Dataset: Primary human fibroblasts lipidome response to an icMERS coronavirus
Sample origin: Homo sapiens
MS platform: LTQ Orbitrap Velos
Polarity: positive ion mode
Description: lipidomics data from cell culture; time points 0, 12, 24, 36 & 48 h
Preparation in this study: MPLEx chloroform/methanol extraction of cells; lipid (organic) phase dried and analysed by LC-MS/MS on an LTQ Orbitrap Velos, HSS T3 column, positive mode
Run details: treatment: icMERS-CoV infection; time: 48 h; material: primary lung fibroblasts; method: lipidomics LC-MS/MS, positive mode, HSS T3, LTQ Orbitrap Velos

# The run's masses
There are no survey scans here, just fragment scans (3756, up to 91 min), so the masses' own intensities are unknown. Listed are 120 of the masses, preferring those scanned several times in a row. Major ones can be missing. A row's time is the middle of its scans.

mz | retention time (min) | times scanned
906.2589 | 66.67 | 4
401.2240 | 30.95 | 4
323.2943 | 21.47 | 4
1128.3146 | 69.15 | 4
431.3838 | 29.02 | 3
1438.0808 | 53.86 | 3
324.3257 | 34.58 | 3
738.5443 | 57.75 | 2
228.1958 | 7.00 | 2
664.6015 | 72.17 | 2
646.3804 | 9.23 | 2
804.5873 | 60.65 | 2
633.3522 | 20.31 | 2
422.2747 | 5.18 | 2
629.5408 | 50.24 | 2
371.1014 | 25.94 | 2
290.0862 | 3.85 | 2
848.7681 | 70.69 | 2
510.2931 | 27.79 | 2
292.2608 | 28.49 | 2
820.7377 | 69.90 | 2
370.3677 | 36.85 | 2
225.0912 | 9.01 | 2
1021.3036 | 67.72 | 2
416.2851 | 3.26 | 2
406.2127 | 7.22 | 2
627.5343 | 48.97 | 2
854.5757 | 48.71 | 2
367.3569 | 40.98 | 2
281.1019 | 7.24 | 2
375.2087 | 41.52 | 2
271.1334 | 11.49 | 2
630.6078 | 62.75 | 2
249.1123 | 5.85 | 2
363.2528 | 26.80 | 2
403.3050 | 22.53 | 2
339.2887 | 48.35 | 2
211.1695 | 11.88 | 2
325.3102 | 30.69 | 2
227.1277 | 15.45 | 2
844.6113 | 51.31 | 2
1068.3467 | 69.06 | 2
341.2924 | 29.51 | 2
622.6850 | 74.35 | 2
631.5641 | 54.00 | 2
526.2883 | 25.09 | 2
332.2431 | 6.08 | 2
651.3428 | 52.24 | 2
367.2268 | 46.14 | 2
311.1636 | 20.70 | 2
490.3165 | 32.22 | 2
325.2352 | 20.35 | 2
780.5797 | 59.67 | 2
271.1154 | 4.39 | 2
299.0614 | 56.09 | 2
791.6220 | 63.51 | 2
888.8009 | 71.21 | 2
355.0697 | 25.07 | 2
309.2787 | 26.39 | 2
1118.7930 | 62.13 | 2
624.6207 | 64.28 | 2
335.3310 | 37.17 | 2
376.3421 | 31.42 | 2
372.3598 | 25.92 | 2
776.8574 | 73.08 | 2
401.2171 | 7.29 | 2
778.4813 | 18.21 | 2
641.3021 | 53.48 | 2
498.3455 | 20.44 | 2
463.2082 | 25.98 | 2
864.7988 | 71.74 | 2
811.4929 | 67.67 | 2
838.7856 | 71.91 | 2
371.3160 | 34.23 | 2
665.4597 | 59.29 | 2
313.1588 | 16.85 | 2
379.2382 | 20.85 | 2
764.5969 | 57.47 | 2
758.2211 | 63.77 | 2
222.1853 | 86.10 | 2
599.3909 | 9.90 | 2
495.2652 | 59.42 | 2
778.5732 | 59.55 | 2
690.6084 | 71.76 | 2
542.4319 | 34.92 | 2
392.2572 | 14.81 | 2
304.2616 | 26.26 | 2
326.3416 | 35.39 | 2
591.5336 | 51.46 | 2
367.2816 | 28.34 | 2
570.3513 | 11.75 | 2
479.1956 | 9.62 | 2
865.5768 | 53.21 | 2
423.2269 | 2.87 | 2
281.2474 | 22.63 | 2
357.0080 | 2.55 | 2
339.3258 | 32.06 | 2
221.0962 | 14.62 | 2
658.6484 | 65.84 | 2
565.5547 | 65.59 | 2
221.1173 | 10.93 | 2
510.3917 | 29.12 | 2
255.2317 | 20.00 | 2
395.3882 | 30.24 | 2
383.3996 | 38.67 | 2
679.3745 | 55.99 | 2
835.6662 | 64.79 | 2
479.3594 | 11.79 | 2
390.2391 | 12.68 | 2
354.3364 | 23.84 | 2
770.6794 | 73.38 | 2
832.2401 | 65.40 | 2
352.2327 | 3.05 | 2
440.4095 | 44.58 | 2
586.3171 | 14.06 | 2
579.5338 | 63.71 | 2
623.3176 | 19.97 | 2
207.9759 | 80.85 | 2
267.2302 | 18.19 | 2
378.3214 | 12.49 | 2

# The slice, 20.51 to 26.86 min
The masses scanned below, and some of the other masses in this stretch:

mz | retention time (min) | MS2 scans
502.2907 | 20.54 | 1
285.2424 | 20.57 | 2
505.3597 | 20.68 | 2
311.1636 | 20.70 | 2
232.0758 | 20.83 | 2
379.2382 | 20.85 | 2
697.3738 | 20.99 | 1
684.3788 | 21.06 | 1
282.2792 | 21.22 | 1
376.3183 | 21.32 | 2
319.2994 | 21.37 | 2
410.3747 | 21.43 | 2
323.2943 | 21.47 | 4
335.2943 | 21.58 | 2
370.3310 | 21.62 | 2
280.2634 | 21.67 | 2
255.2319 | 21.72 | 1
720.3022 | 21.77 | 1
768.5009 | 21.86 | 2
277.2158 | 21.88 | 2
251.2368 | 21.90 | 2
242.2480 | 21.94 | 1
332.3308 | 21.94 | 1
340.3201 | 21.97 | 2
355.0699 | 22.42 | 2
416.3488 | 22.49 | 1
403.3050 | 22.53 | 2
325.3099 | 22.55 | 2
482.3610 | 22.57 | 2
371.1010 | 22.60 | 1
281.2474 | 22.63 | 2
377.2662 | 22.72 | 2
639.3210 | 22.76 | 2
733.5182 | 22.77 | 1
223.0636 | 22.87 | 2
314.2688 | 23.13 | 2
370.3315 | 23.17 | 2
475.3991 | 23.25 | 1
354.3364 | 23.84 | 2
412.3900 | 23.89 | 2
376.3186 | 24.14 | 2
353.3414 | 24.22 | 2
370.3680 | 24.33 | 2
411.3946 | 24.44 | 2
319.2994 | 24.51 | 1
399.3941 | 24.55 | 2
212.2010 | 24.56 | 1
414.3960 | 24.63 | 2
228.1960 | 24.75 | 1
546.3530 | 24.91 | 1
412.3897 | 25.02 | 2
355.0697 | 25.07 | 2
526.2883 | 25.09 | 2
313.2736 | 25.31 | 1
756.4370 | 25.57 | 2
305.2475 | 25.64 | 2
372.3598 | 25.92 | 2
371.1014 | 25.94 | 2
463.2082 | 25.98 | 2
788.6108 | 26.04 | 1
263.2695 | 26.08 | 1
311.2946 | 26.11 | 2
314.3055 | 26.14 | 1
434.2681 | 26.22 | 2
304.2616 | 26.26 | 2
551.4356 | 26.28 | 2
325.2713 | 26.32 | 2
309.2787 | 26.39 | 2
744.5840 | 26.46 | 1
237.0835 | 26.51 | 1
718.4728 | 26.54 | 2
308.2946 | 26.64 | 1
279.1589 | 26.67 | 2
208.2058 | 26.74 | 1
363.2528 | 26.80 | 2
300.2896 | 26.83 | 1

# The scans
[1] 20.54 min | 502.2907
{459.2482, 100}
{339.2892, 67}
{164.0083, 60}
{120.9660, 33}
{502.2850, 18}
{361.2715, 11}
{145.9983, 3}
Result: [M+Na]+ of C23H46NO7P. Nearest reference: LPE 18:1; the fit is partial. Double-bond position and branching are not determined. Belongs to lysophosphatidylethanolamine.
Peak assignments:
- 145.9983 = C2H6NNaO3P+
- 164.0083 = C2H8NNaO4P+
- 339.2892 = C21H39O3+
- 361.2715 = C21H38NaO3+
- 459.2482 = C21H41NaO7P+ (C2H5N lost)
- 502.2850 = C23H46NNaO7P+ precursor

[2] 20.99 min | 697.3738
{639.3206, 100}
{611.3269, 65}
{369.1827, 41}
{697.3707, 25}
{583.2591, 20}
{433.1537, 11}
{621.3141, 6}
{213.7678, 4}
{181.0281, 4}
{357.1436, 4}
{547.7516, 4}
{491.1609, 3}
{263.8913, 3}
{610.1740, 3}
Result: Not annotated.

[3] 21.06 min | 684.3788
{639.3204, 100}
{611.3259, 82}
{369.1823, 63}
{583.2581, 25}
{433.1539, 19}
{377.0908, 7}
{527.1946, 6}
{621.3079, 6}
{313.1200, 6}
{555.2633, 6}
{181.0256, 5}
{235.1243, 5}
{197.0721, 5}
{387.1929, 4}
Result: Candidate ion formulas, none certain: C35H60NO8P2+ 0.17. Mass differences fit C2H7N to 639.3204.

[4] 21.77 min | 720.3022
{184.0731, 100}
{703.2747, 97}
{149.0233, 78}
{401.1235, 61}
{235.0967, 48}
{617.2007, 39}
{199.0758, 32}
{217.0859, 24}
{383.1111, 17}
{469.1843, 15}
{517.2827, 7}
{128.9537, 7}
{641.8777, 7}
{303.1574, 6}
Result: Candidate ion formulas, none certain: C39H46NO12+ 0.48. Mass differences fit NH3 to 703.2747.

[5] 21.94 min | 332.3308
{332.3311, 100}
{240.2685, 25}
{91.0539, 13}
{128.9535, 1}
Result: Tentatively Benzyl-dimethyl-tetradecylammonium, CCCCCCCCCCCCCC[N+](C)(C)Cc1ccccc1 or a related isomer (C23H42N, [M]+). (p = 0.60). Class: Benzene and substituted derivatives.
Peak assignments:
- 91.0539 = C7H7+
- 240.2685 = C16H34N+ (C7H8 lost)
- 332.3311 = C23H42N+ precursor

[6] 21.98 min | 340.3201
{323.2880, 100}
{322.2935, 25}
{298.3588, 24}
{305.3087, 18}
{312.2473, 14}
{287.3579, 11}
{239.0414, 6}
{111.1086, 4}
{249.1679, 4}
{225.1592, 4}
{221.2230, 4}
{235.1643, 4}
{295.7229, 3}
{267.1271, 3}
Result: Best ion formula, uncertain: C21H42NO2+. Much of the strong signal is not assigned to this ion.

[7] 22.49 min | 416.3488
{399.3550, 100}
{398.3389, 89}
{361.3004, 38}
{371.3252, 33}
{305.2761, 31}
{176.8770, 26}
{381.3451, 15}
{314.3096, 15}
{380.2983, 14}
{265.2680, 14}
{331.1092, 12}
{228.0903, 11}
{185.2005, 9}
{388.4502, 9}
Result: Mass differences fit H2O to 398.3389.

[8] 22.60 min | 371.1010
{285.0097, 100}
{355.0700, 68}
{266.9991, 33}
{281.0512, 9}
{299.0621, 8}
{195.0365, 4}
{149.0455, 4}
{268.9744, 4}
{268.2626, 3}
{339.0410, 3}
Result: Reads as siloxane background ion. A better scan would help confirm this. (p = 0.93)

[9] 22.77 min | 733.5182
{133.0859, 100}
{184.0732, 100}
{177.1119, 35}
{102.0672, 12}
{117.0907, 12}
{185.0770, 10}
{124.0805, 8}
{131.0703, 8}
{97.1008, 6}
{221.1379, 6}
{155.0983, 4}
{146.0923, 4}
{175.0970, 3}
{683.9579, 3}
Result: By mass alone: 133.0859 C6H13O3+, 131.0703 C6H11O3+, 97.1008 C7H13+. Possible markers: 133.0859 (polyethylene glycol unit).

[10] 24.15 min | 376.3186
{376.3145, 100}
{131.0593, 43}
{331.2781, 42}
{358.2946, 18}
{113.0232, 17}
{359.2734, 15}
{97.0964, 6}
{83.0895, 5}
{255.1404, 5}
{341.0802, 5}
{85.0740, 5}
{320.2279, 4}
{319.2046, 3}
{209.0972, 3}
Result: By mass alone: 113.0232 C5H5O3+.

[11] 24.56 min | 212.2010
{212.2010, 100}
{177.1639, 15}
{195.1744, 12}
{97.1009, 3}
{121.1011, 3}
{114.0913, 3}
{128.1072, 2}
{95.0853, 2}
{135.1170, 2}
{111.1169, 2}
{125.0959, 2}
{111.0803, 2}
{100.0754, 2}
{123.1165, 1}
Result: The ion is C13H26NO+. (p = 0.99).
Peak assignments:
- 95.0853 = C7H11+
- 97.1009 = C7H13+
- 100.0754 = C5H10NO+
- 111.0803 = C7H11O+
- 111.1169 = C8H15+
- 114.0913 = C6H12NO+ (C7H14 lost)
- 123.1165 = C9H15+ (C4H11NO lost)
- 125.0959 = C8H13O+ (C5H13N lost)
- 128.1072 = C7H14NO+ (C6H12 lost)
- 135.1170 = C10H15+
- 177.1639 = C13H21+ (H2O + NH3 lost)
- 195.1744 = C13H23O+ (NH3 lost)
- 212.2010 = C13H26NO+ precursor

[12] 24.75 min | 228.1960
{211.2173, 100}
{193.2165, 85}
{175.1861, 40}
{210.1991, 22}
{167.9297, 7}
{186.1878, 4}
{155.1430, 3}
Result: Best ion formula, uncertain: C13H26NO2+. A better scan would help confirm this. Much of the strong signal is not assigned to this ion.

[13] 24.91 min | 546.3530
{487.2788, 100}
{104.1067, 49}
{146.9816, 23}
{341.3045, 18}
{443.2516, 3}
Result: C26H54NO7P, seen as [M+Na]+: LPC 18:0. Class: lysophosphatidylcholine.
Peak assignments:
- 104.1067 = C5H14NO+
- 146.9816 = C2H5NaO4P+
- 341.3045 = C21H41O3+
- 443.2516 = C21H41NaO6P+
- 487.2788 = C23H45NaO7P+ (C3H9N lost)

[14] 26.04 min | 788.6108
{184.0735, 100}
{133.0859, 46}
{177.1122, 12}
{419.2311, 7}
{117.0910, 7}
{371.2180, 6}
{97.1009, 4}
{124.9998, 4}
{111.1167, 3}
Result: By mass alone: 133.0859 C6H13O3+, 117.0910 C6H13O2+. Possible markers: 133.0859 (polyethylene glycol unit).

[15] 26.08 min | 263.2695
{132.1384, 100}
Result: Best ion formula, uncertain: C14H35N2O2+. (p = 0.74).
Peak assignments:
- 132.1384 = C7H18NO+

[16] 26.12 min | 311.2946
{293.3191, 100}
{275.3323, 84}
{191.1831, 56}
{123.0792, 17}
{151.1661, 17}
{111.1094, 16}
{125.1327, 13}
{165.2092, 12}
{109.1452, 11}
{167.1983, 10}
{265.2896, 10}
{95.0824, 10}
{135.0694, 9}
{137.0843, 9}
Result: Best ion formula, uncertain: C20H39O2+. Much of the strong signal is not assigned to this ion.

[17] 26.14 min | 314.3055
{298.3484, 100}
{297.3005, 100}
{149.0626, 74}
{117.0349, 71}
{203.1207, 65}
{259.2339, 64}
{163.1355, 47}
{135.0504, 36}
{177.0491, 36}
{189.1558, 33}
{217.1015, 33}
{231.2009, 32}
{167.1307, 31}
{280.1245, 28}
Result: Best ion formula, uncertain: C19H40NO2+. Much of the strong signal is not assigned to this ion.

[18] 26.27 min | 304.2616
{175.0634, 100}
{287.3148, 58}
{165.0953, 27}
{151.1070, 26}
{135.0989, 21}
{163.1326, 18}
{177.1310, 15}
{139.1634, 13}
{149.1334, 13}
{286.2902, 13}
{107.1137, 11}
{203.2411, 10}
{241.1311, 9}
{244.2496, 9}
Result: Unassigned.

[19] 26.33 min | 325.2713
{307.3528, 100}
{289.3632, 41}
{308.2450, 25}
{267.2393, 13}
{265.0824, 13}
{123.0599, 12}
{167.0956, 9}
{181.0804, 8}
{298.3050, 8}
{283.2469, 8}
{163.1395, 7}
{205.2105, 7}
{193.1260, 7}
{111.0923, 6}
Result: Mass differences fit NH3 to 308.2450. By mass alone: 111.0923 C6H11N2+.

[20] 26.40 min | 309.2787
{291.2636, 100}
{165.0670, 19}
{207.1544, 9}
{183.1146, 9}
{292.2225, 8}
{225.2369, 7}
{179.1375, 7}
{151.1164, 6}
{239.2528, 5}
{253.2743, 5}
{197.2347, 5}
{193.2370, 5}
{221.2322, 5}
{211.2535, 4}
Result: The ion is C20H37O2+. A better scan would help confirm this.

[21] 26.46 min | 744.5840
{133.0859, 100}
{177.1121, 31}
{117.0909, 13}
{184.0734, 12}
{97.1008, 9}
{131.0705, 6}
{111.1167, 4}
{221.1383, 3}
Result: Tentatively CCCCCCCCCCCCCCCCOCCOCCOCCOCCOCCOCCOCCOCCOCCOCCOCCO or a related isomer (C38H78O12, [M+NH4]+). (p = 0.55). Class: Organooxygen compounds. A better scan would help confirm this.
Peak assignments:
- 97.1008 = C7H13+
- 111.1167 = C8H15+
- 117.0909 = C6H13O2+
- 131.0705 = C6H11O3+
- 133.0859 = C6H13O3+
- 177.1121 = C8H17O4+

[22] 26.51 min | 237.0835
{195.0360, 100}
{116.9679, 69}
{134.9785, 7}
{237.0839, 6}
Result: Reads as inorganic or metal-containing ion. (p = 0.93)

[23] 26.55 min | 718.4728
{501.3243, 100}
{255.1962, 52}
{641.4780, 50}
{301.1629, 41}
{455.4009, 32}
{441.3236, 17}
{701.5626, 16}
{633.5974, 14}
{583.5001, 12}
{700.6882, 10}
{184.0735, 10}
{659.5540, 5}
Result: Best ion formula, uncertain: C37H68NO12+. A better scan would help confirm this. (p = 0.72).
Peak assignments:
- 255.1962 = C15H27O3+
- 301.1629 = C15H25O6+
- 501.3243 = C23H49O11+

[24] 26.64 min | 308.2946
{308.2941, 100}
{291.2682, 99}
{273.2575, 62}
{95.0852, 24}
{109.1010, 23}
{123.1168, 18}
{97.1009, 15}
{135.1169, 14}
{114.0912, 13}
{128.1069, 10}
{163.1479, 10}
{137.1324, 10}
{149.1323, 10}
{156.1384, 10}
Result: Likely the lipid FA 20:2 amide (C20H37NO, [M+H]+). (p = 0.88).
Peak assignments:
- 95.0852 = C7H11+
- 97.1009 = C7H13+
- 109.1010 = C8H13+
- 114.0912 = C6H12NO+
- 123.1168 = C9H15+
- 128.1069 = C7H14NO+
- 135.1169 = C10H15+
- 137.1324 = C10H17+
- 149.1323 = C11H17+
- 156.1384 = C9H18NO+
- 163.1479 = C12H19+
- 273.2575 = C20H33+ (H2O + NH3 lost)
- 291.2682 = C20H35O+ (NH3 lost)
- 308.2941 = C20H38NO+ precursor

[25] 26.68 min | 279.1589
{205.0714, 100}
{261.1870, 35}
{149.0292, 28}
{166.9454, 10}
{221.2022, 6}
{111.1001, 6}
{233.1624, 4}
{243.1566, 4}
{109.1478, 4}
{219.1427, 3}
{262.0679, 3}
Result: The ion is C16H23O4+. A better scan would help confirm this. Much of the strong signal is not assigned to this ion.

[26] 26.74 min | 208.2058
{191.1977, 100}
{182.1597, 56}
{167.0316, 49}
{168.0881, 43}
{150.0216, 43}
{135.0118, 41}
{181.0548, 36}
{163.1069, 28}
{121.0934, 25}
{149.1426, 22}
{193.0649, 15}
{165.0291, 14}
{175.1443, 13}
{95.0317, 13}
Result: Best ion formula, uncertain: C14H26N+. Much of the strong signal is not assigned to this ion.

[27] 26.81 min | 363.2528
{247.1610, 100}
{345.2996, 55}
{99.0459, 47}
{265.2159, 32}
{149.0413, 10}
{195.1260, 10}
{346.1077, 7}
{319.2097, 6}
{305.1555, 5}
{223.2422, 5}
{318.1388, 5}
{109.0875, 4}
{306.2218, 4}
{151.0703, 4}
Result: The ion is C22H35O4+. A better scan would help confirm this. Much of the strong signal is not assigned to this ion.

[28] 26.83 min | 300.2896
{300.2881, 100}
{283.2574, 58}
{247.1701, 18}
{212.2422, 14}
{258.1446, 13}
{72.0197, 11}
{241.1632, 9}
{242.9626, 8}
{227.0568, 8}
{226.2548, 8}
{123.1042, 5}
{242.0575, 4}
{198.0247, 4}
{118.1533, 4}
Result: Best ion formula, uncertain: C18H38NO2+.

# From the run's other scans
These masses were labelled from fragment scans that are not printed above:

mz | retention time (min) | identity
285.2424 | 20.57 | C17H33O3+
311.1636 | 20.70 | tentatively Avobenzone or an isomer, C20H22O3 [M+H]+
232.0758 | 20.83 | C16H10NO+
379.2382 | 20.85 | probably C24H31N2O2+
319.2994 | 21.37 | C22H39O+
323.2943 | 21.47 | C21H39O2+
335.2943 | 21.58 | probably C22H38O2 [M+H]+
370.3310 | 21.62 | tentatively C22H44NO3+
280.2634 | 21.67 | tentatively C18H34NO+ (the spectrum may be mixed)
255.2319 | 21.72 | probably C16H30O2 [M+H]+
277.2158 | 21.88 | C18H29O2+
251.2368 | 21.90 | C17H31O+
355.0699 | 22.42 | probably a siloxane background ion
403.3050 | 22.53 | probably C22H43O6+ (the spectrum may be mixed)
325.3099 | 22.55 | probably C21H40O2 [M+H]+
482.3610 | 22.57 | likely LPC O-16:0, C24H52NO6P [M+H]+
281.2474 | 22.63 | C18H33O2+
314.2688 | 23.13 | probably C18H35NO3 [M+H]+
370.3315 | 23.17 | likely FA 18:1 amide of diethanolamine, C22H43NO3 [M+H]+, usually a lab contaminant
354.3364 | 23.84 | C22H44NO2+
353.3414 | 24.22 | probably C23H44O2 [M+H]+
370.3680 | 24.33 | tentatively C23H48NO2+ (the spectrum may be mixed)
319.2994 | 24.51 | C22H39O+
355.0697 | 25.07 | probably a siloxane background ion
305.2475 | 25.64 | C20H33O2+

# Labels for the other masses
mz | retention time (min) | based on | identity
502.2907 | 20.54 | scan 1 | tentatively LPE 18:1 or an isomer, C23H46NO7P [M+Na]+
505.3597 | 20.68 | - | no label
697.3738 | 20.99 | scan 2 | no label
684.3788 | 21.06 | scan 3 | no label
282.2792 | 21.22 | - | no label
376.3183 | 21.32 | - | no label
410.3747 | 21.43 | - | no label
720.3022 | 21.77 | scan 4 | no label
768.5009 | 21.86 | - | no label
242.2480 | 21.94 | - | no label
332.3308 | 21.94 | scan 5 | tentatively Benzyl-dimethyl-tetradecylammonium or an isomer, C23H42N [M]+, usually a lab contaminant
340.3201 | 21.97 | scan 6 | tentatively C21H42NO2+ (the spectrum may be mixed)
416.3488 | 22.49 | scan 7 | no label
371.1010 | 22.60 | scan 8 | probably a siloxane background ion
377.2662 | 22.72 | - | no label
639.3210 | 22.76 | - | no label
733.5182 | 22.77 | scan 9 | no label
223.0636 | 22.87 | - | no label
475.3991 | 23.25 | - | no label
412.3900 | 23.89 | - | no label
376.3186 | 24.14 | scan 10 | no label
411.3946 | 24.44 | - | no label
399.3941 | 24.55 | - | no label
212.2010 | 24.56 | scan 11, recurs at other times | C13H26NO+ (perhaps background, or a peak's tail)
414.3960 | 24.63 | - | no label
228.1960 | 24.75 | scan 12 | tentatively C13H26NO2+ (the spectrum may be mixed)
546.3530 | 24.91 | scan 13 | putatively LPC 18:0, C26H54NO7P [M+Na]+
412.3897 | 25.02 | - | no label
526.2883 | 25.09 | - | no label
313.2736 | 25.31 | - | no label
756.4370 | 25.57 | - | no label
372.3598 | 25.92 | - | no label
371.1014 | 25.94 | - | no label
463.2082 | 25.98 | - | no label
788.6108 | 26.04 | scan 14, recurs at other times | no label (perhaps background, or a peak's tail)
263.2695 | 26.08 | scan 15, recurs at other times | tentatively C14H35N2O2+ (perhaps background, or a peak's tail)
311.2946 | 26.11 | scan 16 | tentatively C20H39O2+ (the spectrum may be mixed)
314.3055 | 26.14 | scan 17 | tentatively C19H40NO2+ (the spectrum may be mixed)
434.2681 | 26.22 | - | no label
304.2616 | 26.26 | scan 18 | no label
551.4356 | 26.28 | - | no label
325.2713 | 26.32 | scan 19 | no label
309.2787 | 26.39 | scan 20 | probably C20H37O2+
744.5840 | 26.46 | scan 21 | tentatively CCCCCCCCCCCCCCCCOCCOCCOCCOCCOCCOCCOCCOCCOCCOCCOCCO or an isomer, C38H78O12 [M+NH4]+, usually a lab contaminant
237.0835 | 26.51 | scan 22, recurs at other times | probably an inorganic or metal-containing ion (perhaps background, or a peak's tail)
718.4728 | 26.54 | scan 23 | tentatively C37H68NO12+
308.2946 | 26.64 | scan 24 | likely FA 20:2 amide, C20H37NO [M+H]+
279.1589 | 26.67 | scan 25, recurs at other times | probably C16H23O4+ (the spectrum may be mixed) (perhaps background, or a peak's tail)
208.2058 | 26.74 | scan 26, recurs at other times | tentatively C14H26N+ (the spectrum may be mixed) (perhaps background, or a peak's tail)
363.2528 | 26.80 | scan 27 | probably C22H35O4+ (the spectrum may be mixed)
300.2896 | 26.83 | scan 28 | tentatively C18H38NO2+